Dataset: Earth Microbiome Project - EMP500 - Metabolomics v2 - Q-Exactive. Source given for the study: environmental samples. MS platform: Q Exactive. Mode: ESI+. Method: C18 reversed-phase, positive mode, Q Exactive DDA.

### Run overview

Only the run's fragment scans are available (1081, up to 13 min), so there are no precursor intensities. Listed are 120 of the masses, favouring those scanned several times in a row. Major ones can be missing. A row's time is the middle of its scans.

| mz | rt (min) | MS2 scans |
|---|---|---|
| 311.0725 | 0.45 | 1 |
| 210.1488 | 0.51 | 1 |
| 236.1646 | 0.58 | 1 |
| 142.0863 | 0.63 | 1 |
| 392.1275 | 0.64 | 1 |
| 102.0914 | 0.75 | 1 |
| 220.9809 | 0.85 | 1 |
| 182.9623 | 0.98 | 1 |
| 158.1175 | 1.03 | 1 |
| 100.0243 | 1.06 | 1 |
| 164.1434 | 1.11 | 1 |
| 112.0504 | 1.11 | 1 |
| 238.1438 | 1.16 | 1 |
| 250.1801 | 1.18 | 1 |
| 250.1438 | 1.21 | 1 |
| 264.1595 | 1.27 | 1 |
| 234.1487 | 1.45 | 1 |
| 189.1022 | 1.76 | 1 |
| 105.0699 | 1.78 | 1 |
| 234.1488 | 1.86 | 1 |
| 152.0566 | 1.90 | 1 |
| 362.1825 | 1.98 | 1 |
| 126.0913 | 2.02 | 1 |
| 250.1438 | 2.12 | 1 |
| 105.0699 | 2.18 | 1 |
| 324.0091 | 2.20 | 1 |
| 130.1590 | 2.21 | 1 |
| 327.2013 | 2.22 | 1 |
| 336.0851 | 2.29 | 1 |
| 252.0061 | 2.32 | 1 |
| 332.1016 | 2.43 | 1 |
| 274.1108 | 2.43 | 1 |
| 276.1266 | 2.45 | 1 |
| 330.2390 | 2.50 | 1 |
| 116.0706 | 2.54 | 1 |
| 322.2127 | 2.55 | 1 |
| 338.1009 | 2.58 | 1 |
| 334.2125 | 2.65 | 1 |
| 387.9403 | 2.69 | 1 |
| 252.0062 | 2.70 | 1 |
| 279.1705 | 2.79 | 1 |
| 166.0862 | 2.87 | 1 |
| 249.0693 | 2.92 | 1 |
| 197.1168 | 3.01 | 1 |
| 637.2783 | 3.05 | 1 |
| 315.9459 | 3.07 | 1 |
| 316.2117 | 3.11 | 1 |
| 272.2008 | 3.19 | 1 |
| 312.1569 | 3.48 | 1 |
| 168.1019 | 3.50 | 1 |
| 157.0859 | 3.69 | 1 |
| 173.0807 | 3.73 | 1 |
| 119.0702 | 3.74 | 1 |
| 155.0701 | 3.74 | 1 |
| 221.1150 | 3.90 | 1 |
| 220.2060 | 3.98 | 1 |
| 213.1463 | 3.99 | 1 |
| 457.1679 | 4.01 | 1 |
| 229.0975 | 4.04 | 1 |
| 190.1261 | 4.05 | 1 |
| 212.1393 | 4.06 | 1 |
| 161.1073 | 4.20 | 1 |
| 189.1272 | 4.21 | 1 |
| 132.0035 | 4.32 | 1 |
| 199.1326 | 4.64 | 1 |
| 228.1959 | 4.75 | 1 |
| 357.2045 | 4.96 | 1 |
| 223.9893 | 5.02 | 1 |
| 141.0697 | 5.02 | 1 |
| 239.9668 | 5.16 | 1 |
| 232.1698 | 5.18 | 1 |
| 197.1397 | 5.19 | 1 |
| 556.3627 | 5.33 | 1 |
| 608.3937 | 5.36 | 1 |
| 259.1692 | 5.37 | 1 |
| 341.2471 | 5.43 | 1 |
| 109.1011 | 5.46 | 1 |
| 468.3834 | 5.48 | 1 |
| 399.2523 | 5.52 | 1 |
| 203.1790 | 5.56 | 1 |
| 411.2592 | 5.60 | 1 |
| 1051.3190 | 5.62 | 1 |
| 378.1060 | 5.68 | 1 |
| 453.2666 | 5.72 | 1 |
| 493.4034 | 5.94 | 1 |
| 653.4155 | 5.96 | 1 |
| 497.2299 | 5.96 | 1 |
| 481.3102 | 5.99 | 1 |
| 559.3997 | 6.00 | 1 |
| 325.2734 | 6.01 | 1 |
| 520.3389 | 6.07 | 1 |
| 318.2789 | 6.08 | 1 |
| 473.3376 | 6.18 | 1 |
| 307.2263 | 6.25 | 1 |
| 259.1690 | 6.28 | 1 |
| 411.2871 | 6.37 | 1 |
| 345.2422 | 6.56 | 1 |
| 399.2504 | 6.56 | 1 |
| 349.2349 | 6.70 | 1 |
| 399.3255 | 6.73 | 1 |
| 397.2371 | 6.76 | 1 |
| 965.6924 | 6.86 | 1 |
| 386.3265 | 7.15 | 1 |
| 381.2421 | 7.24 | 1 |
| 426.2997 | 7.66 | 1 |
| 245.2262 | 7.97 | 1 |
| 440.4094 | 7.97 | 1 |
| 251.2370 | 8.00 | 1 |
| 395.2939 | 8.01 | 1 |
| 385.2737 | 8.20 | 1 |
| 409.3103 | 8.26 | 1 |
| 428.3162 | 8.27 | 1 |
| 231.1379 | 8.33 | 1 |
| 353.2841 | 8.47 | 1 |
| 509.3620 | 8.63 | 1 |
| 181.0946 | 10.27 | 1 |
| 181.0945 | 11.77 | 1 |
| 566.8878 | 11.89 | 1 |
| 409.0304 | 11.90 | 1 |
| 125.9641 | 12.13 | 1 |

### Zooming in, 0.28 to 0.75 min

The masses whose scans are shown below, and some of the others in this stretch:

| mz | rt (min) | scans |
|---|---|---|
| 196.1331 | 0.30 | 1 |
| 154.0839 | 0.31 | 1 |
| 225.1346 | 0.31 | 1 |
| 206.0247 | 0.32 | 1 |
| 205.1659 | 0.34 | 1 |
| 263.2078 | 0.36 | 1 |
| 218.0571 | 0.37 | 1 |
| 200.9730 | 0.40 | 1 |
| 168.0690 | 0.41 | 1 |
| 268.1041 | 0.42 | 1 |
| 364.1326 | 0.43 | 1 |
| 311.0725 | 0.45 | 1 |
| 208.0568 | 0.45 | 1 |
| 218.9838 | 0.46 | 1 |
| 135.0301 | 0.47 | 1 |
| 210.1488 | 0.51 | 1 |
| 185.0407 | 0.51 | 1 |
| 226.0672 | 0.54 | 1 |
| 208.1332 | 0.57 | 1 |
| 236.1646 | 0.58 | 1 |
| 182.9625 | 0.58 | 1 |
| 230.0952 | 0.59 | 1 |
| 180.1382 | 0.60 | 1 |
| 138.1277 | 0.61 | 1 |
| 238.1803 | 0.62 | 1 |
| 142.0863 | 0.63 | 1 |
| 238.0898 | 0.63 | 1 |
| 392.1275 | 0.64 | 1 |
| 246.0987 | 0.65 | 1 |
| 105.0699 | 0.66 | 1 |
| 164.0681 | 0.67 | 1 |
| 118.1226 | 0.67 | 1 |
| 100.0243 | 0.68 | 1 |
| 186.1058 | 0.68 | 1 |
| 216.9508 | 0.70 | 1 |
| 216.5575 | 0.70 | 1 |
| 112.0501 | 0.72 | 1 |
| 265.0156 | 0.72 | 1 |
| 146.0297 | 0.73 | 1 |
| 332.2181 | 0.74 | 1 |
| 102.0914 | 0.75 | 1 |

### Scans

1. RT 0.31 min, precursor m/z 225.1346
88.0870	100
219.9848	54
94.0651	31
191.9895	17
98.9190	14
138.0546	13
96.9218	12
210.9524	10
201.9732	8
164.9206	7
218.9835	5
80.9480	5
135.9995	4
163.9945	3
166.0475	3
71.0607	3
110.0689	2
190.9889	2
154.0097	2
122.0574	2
Best ion formula, uncertain: C10H17N4O2+. Another ion of the same compound would help confirm this. Estimated probability 0.75.
Assigned peaks: 88.0870 C3H10N3+ | 94.0651 C6H8N+ | 138.0546 C7H8NO2+ (loss of C3H9N3)

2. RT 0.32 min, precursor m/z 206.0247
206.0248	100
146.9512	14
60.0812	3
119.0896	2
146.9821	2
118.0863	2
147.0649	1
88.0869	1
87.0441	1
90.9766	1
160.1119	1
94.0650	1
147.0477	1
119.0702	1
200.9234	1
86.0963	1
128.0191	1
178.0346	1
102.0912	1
Best ion formula, uncertain: C8H9NNaO2S+. Another ion of the same compound would help confirm this. Estimated probability 0.56.
Assigned peaks: 87.0441 C4H7O2+ | 94.0650 C6H8N+ | 206.0248 precursor

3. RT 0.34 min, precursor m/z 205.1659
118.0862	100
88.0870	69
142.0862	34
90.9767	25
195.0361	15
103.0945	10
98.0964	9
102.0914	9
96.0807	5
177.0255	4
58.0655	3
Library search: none. Formula candidates: C8H21N4O2+ 0.13. Small ions: 118.0862 C5H12NO2+, 102.0914 C5H12NO+, 98.0964 C6H12N+, 88.0870 C3H10N3+.

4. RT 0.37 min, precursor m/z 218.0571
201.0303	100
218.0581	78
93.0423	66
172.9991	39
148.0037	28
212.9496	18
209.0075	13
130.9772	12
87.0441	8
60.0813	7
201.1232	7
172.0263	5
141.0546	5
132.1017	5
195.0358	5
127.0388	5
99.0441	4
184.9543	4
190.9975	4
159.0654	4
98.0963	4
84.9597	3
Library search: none. No confident formula. Neutral losses: NH3 to 201.0303, C2H7N to 172.9991. Small ions: 141.0546 C7H9O3+, 87.0441 C4H7O2+, 60.0813 C3H10N+.

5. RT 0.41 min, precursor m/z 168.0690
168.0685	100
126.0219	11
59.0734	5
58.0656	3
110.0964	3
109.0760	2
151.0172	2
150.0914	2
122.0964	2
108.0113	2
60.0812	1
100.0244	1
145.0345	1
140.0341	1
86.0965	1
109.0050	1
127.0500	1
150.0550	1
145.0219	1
[M+H]+ of C5H13NO3S; a weak lead is 2-(propylamino)ethanesulfonic acid, CCCNCCS(=O)(=O)O or something close to it. Estimated probability 0.58.
Chance of each structure for C5H13NO3S [M+H]+: 2-(propylamino)ethanesulfonic acid, CCCNCCS(=O)(=O)O 37% | not listed 63%
Assigned peaks: 58.0656 C3H8N+ | 60.0812 C3H10N+ | 86.0965 C5H12N+ (loss of H2O3S) | 108.0113 C2H6NO2S+ (loss of C3H8O) | 126.0219 C2H8NO3S+ (loss of C3H6) | 168.0685 precursor

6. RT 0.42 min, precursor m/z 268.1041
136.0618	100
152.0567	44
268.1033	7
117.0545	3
[M+H]+ of C10H13N5O4; probably Adenosine, Nc1ncnc2c1ncn2C1OC(CO)C(O)C1O or a near isomer. Estimated probability 0.83.
Chance of each structure for C10H13N5O4 [M+H]+: Adenosine, Nc1ncnc2c1ncn2C1OC(CO)C(O)C1O 41% | not listed 59%
Assigned peaks: 136.0618 C5H6N5+ | 152.0567 C5H6N5O+ | 268.1033 precursor

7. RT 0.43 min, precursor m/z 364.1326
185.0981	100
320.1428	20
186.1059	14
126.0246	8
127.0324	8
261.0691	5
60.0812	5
Likely formula C17H21N3O4S ([M+H]+, ion C17H22N3O4S+). Estimated probability 0.79.
Chance of each structure for C17H21N3O4S [M+H]+: C[N+](C)(C)C(Cc1cnc(SC(C(=O)O)c2ccccc2)[nH]1)C(=O)[O-] (in silico) 18% | not listed 82%
Assigned peaks: 60.0812 C3H10N+ | 127.0324 C5H7N2S+ | 186.1059 C8H16N3S+ | 261.0691 C13H13N2O2S+ | 320.1428 C16H22N3O2S+ (loss of CO2)

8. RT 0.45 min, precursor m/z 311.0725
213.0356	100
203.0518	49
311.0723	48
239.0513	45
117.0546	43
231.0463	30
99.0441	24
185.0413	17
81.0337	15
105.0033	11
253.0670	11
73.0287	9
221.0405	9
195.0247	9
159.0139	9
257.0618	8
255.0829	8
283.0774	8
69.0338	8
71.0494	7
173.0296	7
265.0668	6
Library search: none. No confident formula. Small ions: 117.0546 C5H9O3+, 99.0441 C5H7O2+, 81.0337 C5H5O+, 73.0287 C3H5O2+, 71.0494 C4H7O+, 69.0338 C4H5O+.

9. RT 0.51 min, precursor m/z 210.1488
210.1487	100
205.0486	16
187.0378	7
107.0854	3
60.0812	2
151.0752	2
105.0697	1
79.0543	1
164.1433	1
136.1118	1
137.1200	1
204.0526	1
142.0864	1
Ion formula C12H20NO2+; adduct and structure open.

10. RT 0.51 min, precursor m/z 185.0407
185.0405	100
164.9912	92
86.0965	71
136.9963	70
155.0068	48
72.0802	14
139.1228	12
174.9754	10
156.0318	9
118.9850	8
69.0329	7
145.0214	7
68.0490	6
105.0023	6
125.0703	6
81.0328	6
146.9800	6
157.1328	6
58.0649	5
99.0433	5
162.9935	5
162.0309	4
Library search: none. No confident formula.

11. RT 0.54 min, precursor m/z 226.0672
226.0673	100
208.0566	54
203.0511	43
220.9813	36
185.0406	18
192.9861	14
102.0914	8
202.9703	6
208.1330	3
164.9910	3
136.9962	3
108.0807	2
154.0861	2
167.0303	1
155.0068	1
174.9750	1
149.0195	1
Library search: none. No confident formula. Neutral losses: H2O to 208.0566. Small ions: 102.0914 C5H12NO+.

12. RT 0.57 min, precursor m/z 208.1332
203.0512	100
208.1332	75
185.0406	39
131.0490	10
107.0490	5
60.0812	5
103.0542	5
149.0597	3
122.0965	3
Best ion formula, uncertain: C12H18NO2+. Much of the strong signal is not assigned to this ion.

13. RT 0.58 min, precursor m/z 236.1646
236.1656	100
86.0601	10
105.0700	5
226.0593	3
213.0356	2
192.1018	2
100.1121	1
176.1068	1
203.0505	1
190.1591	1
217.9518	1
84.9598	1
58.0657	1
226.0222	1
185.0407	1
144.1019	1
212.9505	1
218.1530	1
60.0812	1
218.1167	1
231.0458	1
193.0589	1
Likely formula C14H21NO2 ([M+H]+, ion C14H22NO2+). Estimated probability 0.85.
Assigned peaks: 58.0657 C3H8N+ | 60.0812 C3H10N+ | 86.0601 C4H8NO+ | 100.1121 C6H14N+ | 105.0700 C8H9+ | 144.1019 C7H14NO2+ (loss of C7H8) | 176.1068 C11H14NO+ (loss of C3H8O) | 190.1591 C13H20N+ (loss of CH2O2) | 192.1018 C11H14NO2+ (loss of C3H8) | 218.1530 C14H20NO+ (loss of H2O) | 236.1656 precursor

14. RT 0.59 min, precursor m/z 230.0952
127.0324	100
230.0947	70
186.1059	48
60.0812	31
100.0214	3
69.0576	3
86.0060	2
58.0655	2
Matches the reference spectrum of Ergothioneine. Formula C9H15N3O2S, ion [M+H]+, structure C[N+](C)(C)C(Cc1c[nH]c(=S)[nH]1)C(=O)[O-].
Assigned peaks: 60.0812 C3H10N+ protonated trimethylamine | 86.0060 C3H4NS+ | 100.0214 C4H6NS+ | 127.0324 C5H7N2S+ | 186.1059 C8H16N3S+ (loss of CO2) | 230.0947 precursor

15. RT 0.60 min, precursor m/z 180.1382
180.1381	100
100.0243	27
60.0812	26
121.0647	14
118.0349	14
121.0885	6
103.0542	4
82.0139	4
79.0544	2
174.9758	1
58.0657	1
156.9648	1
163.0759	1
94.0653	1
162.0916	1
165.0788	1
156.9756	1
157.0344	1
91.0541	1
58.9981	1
Ion formula C11H18NO+; adduct and structure open. Estimated probability 1.00.
Chance of each structure for C11H18NO [M]+: (2-hydroxy-2-phenylethyl)-trimethylazanium, C[N+](C)(C)CC(O)c1ccccc1 43% | not listed 57%
Assigned peaks: 60.0812 C3H10N+ | 79.0544 C6H7+ | 103.0542 C8H7+ | 121.0647 C8H9O+ (loss of C3H9N) | 121.0885 C8H11N+• | 180.1381 precursor

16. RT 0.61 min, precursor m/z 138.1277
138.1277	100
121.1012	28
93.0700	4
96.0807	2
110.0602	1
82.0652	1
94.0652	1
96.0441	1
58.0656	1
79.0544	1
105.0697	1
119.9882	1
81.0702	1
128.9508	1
Ion formula C9H16N+; adduct and structure open. Estimated probability 1.00.
Assigned peaks: 82.0652 C5H8N+ (loss of C4H8) | 93.0700 C7H9+ (loss of C2H7N) | 94.0652 C6H8N+ (loss of C3H8) | 96.0807 C6H10N+ (loss of C3H6) | 121.1012 C9H13+ (loss of NH3) | 138.1277 precursor

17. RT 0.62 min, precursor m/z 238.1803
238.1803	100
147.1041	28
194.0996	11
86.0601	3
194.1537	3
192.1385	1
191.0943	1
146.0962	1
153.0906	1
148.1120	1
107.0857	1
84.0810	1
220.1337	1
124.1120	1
Best ion formula, uncertain: C14H24NO2+. Estimated probability 0.82.
Assigned peaks: 86.0601 C4H8NO+ | 147.1041 C10H13N+• | 194.1537 C12H20NO+ (loss of C2H4O) | 238.1803 precursor

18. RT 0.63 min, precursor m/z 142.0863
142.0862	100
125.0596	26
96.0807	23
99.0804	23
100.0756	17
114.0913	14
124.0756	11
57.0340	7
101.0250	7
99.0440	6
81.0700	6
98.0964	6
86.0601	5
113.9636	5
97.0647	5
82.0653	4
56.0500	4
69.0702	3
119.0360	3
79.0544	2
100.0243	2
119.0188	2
Ion formula C7H12NO2+; adduct and structure open. Estimated probability 0.99.
Assigned peaks: 56.0500 C3H6N+ (loss of C4H6O2) | 57.0340 C3H5O+ (loss of C4H7NO) | 69.0702 C5H9+ (loss of C2H3NO2) | 79.0544 C6H7+ (loss of CH5NO2) | 81.0700 C6H9+ (loss of CH3NO2) | 82.0653 C5H8N+ (loss of C2H4O2) | 86.0601 C4H8NO+ (loss of C3H4O) | 96.0807 C6H10N+ (loss of CH2O2) | 97.0647 C6H9O+ (loss of CH3NO) | 98.0964 C6H12N+ (loss of CO2) | 99.0440 C5H7O2+ (loss of C2H5N) | 99.0804 C6H11O+ (loss of HNCO) | 100.0756 C5H10NO+ (loss of C2H2O) | 114.0913 C6H12NO+ (loss of CO) | 124.0756 C7H10NO+ (loss of H2O) | 125.0596 C7H9O2+ (loss of NH3) | 142.0862 precursor

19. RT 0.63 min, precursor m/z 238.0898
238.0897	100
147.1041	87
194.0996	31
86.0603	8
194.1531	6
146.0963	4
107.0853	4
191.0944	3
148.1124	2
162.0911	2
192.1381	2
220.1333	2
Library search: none. Formula candidates: C12H16NO2S+ 0.86. The first would be C12H15NO2S as [M+H]+. If C12H16NO2S+: assigned product ions: 194.0996 C11H16NS+, 146.0963 C10H12N+, 107.0853 C8H11+, 86.0603 C4H8NO+. Neutral losses: CO2 to 194.0996.

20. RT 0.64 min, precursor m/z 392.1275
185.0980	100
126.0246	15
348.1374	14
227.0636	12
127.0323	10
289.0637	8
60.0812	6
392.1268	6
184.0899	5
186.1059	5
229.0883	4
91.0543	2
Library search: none. Formula candidates: C18H22N3O5S+ 0.88. The first would be C18H21N3O5S as [M+H]+. If C18H22N3O5S+: assigned product ions: 348.1374 C17H22N3O3S+, 289.0637 C14H13N2O3S+, 227.0636 C13H11N2S+, 186.1059 C8H16N3S+, 184.0899 C8H14N3S+, 127.0323 C5H7N2S+, 60.0812 C3H10N+. Neutral losses: CO2 to 348.1374.

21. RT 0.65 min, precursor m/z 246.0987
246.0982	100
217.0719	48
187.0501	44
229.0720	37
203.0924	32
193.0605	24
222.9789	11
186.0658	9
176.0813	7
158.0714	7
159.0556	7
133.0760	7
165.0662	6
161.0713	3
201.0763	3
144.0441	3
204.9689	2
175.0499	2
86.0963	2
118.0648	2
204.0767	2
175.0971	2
Likely formula C11H11N5O2 ([M+H]+, ion C11H12N5O2+). Estimated probability 1.00.
Chance of each structure for C11H11N5O2 [M+H]+: N=C1NC(=O)C(=C2CCNC(=O)c3[nH]ccc32)N1 50% | NC1=NC(=C2CNC(=O)c3[nH]ccc3C2)C(=O)N1 6% | not listed 44%
Assigned peaks: 118.0648 C8H8N+ | 133.0760 C8H9N2+ | 144.0441 C9H6NO+ | 158.0714 C9H8N3+ (loss of C2H4N2O2) | 159.0556 C9H7N2O+ (loss of C2H5N3O) | 161.0713 C9H9N2O+ (loss of C2H3N3O) | 165.0662 C8H9N2O2+ (loss of C3H3N3) | 175.0499 C9H7N2O2+ (loss of C2H5N3) | 176.0813 C9H10N3O+ (loss of C2H2N2O) | 186.0658 C10H8N3O+ (loss of CH4N2O) | 187.0501 C10H7N2O2+ (loss of CH5N3) | 201.0763 C10H9N4O+ (loss of CH3NO) | 203.0924 C10H11N4O+ (loss of HNCO) | 217.0719 C10H9N4O2+ (loss of CH3N) | 229.0720 C11H9N4O2+ (loss of NH3) | 246.0982 precursor

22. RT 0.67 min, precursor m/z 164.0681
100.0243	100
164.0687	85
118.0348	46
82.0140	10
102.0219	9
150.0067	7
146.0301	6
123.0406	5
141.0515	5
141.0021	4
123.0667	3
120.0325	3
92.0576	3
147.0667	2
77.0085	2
Ion formula C7H11NNaO2+; adduct and structure open. Another ion of the same compound would help confirm this.

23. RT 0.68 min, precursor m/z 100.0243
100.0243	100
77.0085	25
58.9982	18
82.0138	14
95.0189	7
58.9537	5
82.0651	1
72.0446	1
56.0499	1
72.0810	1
Likely magnesium adduct ion: MgC2H6NO2+. Estimated probability 0.88.

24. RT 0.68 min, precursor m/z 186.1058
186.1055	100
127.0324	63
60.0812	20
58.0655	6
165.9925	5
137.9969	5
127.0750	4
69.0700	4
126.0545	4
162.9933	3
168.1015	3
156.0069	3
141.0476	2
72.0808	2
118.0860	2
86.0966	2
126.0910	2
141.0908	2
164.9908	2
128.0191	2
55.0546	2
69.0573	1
Ion formula C8H16N3S+; adduct and structure open. Estimated probability 1.00.
Chance of each structure for C8H16N3S [M]+: C[N+](C)(C)CCc1c[nH]c(=S)[nH]1 26% | not listed 74%
Assigned peaks: 58.0655 C3H8N+ | 60.0812 C3H10N+ | 69.0700 C5H9+ | 127.0324 C5H7N2S+ (loss of C3H9N) | 186.1055 precursor

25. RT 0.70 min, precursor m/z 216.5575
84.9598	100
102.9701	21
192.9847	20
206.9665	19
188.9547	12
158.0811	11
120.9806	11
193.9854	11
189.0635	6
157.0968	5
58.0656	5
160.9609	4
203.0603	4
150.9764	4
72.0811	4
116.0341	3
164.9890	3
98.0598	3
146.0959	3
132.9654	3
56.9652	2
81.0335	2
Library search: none. No confident formula.

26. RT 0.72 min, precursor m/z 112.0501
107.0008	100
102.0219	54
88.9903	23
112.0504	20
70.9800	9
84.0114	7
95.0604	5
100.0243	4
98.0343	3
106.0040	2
Likely formula C4H5N3O ([M+H]+, ion C4H6N3O+). Much of the strong signal is not assigned to this ion.

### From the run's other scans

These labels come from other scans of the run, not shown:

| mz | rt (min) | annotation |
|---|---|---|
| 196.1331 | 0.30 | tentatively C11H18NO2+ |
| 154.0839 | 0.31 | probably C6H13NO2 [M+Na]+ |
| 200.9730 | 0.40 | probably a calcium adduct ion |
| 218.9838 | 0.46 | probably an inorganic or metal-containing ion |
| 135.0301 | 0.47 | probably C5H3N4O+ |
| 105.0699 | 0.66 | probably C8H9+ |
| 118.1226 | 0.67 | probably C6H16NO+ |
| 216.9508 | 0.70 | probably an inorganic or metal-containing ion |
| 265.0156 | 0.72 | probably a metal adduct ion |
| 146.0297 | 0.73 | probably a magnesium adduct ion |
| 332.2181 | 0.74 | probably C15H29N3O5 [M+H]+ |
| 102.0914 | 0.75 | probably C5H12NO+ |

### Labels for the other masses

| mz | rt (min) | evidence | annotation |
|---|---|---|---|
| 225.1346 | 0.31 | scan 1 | tentatively C10H17N4O2+ |
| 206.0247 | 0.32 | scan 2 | tentatively C8H9NNaO2S+ |
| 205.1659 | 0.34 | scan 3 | unassigned |
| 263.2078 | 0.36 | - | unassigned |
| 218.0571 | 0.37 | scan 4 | unassigned |
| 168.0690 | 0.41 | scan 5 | tentatively 2-(propylamino)ethanesulfonic acid or an isomer, C5H13NO3S [M+H]+ |
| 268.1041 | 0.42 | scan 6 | likely Adenosine or an isomer, C10H13N5O4 [M+H]+ |
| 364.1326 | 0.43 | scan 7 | probably C17H21N3O4S [M+H]+ |
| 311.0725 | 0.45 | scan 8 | unassigned |
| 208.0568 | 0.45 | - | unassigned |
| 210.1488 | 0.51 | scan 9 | probably C12H20NO2+ |
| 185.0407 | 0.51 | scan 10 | unassigned |
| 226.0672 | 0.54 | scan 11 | unassigned |
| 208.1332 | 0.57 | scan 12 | tentatively C12H18NO2+ (the spectrum may be mixed) |
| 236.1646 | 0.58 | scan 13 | probably C14H21NO2 [M+H]+ |
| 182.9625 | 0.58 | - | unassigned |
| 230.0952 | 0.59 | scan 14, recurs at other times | putatively Ergothioneine, C9H15N3O2S [M+H]+ (perhaps background, or a peak's tail) |
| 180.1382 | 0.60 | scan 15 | C11H18NO+ |
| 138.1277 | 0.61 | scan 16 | C9H16N+ |
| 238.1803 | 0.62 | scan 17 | tentatively C14H24NO2+ |
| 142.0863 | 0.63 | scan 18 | C7H12NO2+ |
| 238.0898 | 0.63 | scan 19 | unassigned |
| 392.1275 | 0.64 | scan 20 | unassigned |
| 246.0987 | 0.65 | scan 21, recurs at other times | probably C11H11N5O2 [M+H]+ (perhaps background, or a peak's tail) |
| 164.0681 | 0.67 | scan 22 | probably C7H11NNaO2+ |
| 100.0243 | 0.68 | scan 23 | probably a magnesium adduct ion |
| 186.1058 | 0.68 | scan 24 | C8H16N3S+ |
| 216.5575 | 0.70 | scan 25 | unassigned |
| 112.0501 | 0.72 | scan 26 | probably C4H5N3O [M+H]+ (the spectrum may be mixed) |